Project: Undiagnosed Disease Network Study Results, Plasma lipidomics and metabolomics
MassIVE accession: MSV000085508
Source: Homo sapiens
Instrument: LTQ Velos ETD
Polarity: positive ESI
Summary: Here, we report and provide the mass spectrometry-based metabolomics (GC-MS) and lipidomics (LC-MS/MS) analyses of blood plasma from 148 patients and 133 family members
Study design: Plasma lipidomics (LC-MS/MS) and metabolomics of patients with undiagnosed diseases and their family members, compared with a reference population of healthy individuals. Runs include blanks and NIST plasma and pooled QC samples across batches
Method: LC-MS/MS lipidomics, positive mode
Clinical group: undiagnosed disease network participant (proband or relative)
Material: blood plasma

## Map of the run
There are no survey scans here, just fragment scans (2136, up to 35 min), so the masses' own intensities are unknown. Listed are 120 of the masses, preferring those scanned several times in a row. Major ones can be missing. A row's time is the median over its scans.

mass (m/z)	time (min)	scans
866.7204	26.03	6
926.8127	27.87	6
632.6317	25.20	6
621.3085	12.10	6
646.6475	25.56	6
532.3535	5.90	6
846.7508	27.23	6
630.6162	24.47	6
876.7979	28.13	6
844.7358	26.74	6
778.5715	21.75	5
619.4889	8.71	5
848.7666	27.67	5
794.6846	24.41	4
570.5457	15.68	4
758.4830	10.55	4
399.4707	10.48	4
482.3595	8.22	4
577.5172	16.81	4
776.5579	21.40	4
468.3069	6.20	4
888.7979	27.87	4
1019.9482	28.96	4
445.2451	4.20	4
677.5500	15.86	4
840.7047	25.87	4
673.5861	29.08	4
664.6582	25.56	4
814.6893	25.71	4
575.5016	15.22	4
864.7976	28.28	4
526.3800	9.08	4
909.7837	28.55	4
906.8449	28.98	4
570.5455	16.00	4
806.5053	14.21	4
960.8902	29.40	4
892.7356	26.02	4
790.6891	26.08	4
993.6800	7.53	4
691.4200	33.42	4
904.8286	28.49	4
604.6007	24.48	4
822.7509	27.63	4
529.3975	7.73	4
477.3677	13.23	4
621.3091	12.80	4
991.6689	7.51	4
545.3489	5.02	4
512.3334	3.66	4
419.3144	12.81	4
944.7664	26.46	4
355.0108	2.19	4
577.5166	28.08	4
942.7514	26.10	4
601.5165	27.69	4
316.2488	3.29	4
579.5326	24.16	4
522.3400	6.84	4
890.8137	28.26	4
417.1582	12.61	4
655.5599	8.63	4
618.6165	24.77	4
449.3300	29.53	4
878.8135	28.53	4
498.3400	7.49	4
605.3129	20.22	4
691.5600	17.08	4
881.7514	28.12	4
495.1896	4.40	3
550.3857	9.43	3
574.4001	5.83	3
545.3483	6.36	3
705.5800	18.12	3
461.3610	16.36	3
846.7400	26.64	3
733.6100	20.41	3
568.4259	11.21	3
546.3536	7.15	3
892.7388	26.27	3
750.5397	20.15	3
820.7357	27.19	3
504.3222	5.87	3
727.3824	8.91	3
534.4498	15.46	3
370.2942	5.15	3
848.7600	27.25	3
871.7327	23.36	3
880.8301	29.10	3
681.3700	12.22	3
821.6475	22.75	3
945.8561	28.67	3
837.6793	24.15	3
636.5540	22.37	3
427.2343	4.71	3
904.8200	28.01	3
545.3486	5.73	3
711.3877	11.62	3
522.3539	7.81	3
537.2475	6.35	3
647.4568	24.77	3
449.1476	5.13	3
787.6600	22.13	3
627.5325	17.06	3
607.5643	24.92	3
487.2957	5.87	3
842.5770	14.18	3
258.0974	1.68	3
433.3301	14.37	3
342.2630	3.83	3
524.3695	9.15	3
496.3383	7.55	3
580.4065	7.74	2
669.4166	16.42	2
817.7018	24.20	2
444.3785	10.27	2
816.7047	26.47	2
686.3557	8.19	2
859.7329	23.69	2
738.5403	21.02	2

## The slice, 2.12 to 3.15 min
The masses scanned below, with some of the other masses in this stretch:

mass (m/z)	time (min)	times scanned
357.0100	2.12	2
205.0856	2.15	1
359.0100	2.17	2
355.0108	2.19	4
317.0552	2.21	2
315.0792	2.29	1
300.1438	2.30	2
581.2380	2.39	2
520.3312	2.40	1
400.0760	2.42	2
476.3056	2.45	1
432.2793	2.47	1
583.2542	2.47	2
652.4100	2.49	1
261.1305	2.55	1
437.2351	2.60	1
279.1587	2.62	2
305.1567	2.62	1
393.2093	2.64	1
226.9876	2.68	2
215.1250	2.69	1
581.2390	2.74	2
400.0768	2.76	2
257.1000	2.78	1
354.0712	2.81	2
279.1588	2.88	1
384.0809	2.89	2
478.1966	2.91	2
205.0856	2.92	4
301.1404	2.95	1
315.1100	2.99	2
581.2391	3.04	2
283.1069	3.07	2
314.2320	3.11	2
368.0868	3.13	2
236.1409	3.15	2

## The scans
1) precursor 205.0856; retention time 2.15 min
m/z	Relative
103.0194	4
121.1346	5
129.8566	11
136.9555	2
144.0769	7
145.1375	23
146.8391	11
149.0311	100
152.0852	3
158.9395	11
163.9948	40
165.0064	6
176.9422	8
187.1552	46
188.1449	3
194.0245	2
Tentative composition C12H13O3+. This scan alone may not settle the call. Much of the strong signal is not assigned to this ion.

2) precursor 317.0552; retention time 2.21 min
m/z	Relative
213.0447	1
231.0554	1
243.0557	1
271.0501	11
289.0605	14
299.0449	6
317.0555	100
Candidate ion formulas, none certain: C13H14N2NaO4S+, score 0.49. Neutral losses: H2O to 299.0449, CO to 289.0605, CH2O2 to 271.0501.

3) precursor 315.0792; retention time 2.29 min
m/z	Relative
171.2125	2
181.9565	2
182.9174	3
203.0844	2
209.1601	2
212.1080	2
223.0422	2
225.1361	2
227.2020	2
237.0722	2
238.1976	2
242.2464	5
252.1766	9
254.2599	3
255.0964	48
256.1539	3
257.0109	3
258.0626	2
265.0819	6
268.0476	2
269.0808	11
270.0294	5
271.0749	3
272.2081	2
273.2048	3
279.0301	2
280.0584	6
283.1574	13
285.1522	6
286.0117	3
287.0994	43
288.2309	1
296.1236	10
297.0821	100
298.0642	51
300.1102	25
Tentative composition C10H16N2NaO8+. Another ion of the same compound would help confirm this.

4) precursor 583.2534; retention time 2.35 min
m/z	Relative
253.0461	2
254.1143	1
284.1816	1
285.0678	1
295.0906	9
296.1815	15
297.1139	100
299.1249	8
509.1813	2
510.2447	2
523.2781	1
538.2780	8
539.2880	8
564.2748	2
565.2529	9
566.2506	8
Tentative composition C33H35N4O6+. This scan alone may not settle the call.
Peak formulas, by exact mass:
295.0906 = C13H15N2O6+

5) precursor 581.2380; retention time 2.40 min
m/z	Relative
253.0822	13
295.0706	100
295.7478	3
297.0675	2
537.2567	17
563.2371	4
Tentative composition C33H33N4O6+. This scan alone may not settle the call.
Peak formulas, by exact mass:
253.0822 = C11H13N2O5+
295.0706 = C16H11N2O4+

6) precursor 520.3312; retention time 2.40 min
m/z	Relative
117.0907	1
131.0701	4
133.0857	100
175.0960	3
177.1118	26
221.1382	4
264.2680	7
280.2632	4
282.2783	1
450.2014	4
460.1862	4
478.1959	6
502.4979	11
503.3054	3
[M+NH4]+ of C22H46O12, probably undecaethylene glycol, OCCOCCOCCOCCOCCOCCOCCOCCOCCOCCOCCO.
Ranked candidates for C22H46O12 [M+NH4]+:
undecaethylene glycol, OCCOCCOCCOCCOCCOCCOCCOCCOCCOCCOCCO (0.85)
none of these (0.15)
Peak formulas, by exact mass:
131.0701 = C6H11O3+
133.0857 = C6H13O3+ (piece *CCOCCOCCO)
177.1118 = C8H17O4+ (piece *CCOCCOCCOCCO)
264.2680 = C18H34N+

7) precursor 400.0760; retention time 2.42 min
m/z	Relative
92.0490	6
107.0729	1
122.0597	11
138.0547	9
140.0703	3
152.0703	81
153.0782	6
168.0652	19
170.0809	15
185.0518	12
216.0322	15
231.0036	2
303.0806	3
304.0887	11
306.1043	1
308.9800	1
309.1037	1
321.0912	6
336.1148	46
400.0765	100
[M+H]+ of C16H15F2N3O5S, probably COc1ccnc(CS(=O)(=O)c2nc3ccc(OC(F)F)cc3[nH]2)c1OC.
Ranked candidates for C16H15F2N3O5S [M+H]+:
COc1ccnc(CS(=O)(=O)c2nc3ccc(OC(F)F)cc3[nH]2)c1OC (0.80)
none of these (0.20)
Peak formulas, by exact mass:
92.0490 = C6H6N+
122.0597 = C7H8NO+
138.0547 = C7H8NO2+ (piece *c1nccc(OC)c1OC)
152.0703 = C8H10NO2+ (piece *Cc1nccc(OC)c1OC)
185.0518 = C8H7F2N2O+ (piece *c1nc2ccc(OC(F)F)cc2[nH]1)
304.0887 = C15H12F2N3O2+ (loss of CH4O3S)
336.1148 = C16H16F2N3O3+ (loss of O2S)
400.0765 = C16H16F2N3O5S+ (precursor)

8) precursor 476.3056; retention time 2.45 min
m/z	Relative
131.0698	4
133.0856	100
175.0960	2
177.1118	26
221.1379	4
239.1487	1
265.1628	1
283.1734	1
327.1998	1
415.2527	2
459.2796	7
[M+NH4]+ of C20H42O11, probably decaethylene glycol, OCCOCCOCCOCCOCCOCCOCCOCCOCCOCCO.
Ranked candidates for C20H42O11 [M+NH4]+:
decaethylene glycol, OCCOCCOCCOCCOCCOCCOCCOCCOCCOCCO (0.87)
none of these (0.13)
Peak formulas, by exact mass:
133.0856 = C6H13O3+ (piece *CCOCCOCCO)
177.1118 = C8H17O4+ (piece *CCOCCOCCOCCO)
221.1379 = C10H21O5+ (piece *CCOCCOCCOCCOCCO)
459.2796 = C20H43O11+ (loss of NH3)

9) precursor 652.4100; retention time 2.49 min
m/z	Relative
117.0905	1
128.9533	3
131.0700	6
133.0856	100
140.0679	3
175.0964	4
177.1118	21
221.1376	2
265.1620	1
[M+NH4]+ of C28H58O15, probably HO-PEG14-OH, OCCOCCOCCOCCOCCOCCOCCOCCOCCOCCOCCOCCOCCOCCO. Class: Organooxygen compounds.
Ranked candidates for C28H58O15 [M+NH4]+:
HO-PEG14-OH, OCCOCCOCCOCCOCCOCCOCCOCCOCCOCCOCCOCCOCCOCCO (0.82)
none of these (0.18)
Peak formulas, by exact mass:
131.0700 = C6H11O3+
133.0856 = C6H13O3+ (piece *CCOCCOCCO)
177.1118 = C8H17O4+ (piece *CCOCCOCCOCCO)

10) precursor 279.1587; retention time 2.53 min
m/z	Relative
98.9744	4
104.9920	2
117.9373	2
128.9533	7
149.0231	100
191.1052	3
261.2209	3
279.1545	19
Likely formula C16H22O4 ([M+H]+, ion C16H23O4+). Class: Benzene and substituted derivatives.
Peak formulas, by exact mass:
149.0231 = C8H5O3+

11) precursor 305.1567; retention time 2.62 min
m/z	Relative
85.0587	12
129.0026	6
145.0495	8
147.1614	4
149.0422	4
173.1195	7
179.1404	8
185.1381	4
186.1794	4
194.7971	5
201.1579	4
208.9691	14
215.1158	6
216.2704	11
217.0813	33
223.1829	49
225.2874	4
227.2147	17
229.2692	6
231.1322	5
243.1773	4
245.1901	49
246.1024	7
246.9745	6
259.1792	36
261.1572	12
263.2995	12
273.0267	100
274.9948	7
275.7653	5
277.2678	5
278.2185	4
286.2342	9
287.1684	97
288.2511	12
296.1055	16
Tentative composition C12H26NaO7+. Another ion of the same compound would help confirm this.

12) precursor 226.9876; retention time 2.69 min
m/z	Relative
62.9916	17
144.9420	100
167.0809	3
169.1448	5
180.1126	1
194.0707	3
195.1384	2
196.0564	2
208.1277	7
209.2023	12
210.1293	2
Likely salt cluster ion: C4H7O5Na4+. This scan alone may not settle the call.

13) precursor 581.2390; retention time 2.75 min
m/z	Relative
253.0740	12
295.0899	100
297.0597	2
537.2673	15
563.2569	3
Tentative composition C33H33N4O6+. This scan alone may not settle the call.

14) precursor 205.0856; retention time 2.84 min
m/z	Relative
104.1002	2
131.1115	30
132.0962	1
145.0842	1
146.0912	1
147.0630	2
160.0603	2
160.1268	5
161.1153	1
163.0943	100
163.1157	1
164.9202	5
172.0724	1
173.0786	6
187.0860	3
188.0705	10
Tentative composition C12H13O3+. This scan alone may not settle the call. Much of the strong signal is not assigned to this ion.

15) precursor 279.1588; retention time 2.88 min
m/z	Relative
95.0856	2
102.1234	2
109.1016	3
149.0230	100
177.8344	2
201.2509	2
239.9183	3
Likely formula C16H22O4 ([M+H]+, ion C16H23O4+).
Peak formulas, by exact mass:
149.0230 = C8H5O3+

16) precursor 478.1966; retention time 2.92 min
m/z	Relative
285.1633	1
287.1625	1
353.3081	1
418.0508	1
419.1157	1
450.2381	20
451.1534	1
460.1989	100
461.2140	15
Composition C26H28N3O6+; not identified further. This scan alone may not settle the call. Much of the strong signal is not assigned to this ion.

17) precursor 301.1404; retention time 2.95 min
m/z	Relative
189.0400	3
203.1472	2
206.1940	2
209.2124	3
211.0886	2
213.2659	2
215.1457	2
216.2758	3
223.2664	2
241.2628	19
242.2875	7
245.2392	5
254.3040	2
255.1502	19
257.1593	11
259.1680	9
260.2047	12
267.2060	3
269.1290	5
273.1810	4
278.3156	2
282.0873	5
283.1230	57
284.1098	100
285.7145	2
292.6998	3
Tentative composition C16H22NaO4+. This scan alone may not settle the call.

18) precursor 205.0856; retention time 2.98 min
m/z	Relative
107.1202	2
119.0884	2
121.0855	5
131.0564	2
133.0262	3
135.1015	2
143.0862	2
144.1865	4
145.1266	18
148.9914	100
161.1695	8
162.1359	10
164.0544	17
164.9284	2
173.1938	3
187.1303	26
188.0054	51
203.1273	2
Tentative composition C12H13O3+. This scan alone may not settle the call. Much of the strong signal is not assigned to this ion.

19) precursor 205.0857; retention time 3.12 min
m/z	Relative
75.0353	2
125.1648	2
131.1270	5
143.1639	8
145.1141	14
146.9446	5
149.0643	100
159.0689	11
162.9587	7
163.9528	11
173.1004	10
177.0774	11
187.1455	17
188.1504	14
Tentative composition C12H13O3+. This scan alone may not settle the call. Much of the strong signal is not assigned to this ion.

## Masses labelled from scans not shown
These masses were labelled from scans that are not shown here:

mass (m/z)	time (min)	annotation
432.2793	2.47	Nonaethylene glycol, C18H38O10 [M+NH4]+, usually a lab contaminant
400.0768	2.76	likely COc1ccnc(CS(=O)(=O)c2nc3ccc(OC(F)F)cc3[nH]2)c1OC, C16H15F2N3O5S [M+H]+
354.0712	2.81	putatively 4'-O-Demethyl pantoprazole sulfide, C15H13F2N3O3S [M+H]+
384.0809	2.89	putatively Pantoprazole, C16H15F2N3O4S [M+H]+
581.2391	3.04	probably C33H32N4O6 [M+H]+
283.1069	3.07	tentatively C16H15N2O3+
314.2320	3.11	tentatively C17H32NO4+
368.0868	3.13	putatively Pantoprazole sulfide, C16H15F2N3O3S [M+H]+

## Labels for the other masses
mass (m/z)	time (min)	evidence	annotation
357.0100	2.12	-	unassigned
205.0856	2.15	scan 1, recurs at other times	tentatively C12H13O3+ (the spectrum may be mixed) (perhaps background, or a peak's tail)
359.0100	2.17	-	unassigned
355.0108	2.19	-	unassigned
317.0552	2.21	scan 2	unassigned
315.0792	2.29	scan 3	tentatively C10H16N2NaO8+
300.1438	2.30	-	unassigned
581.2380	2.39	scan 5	tentatively C33H33N4O6+
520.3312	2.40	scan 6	likely undecaethylene glycol, C22H46O12 [M+NH4]+, usually a lab contaminant
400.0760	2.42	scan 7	likely COc1ccnc(CS(=O)(=O)c2nc3ccc(OC(F)F)cc3[nH]2)c1OC, C16H15F2N3O5S [M+H]+
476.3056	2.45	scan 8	likely decaethylene glycol, C20H42O11 [M+NH4]+, usually a lab contaminant
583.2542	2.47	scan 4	tentatively C33H35N4O6+
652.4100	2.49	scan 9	likely HO-PEG14-OH, C28H58O15 [M+NH4]+, usually a lab contaminant
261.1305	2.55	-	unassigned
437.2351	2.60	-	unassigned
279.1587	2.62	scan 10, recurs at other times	probably C16H22O4 [M+H]+ (perhaps background, or a peak's tail)
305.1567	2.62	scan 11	tentatively C12H26NaO7+
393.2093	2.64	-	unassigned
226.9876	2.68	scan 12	probably a salt cluster ion
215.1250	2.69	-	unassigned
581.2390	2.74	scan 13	tentatively C33H33N4O6+
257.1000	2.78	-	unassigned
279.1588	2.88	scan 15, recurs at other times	probably C16H22O4 [M+H]+ (perhaps background, or a peak's tail)
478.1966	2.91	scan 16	probably C26H28N3O6+ (the spectrum may be mixed)
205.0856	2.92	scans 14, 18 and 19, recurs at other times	tentatively C12H13O3+ (the spectrum may be mixed) (perhaps background, or a peak's tail)
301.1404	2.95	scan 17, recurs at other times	tentatively C16H22NaO4+ (perhaps background, or a peak's tail)
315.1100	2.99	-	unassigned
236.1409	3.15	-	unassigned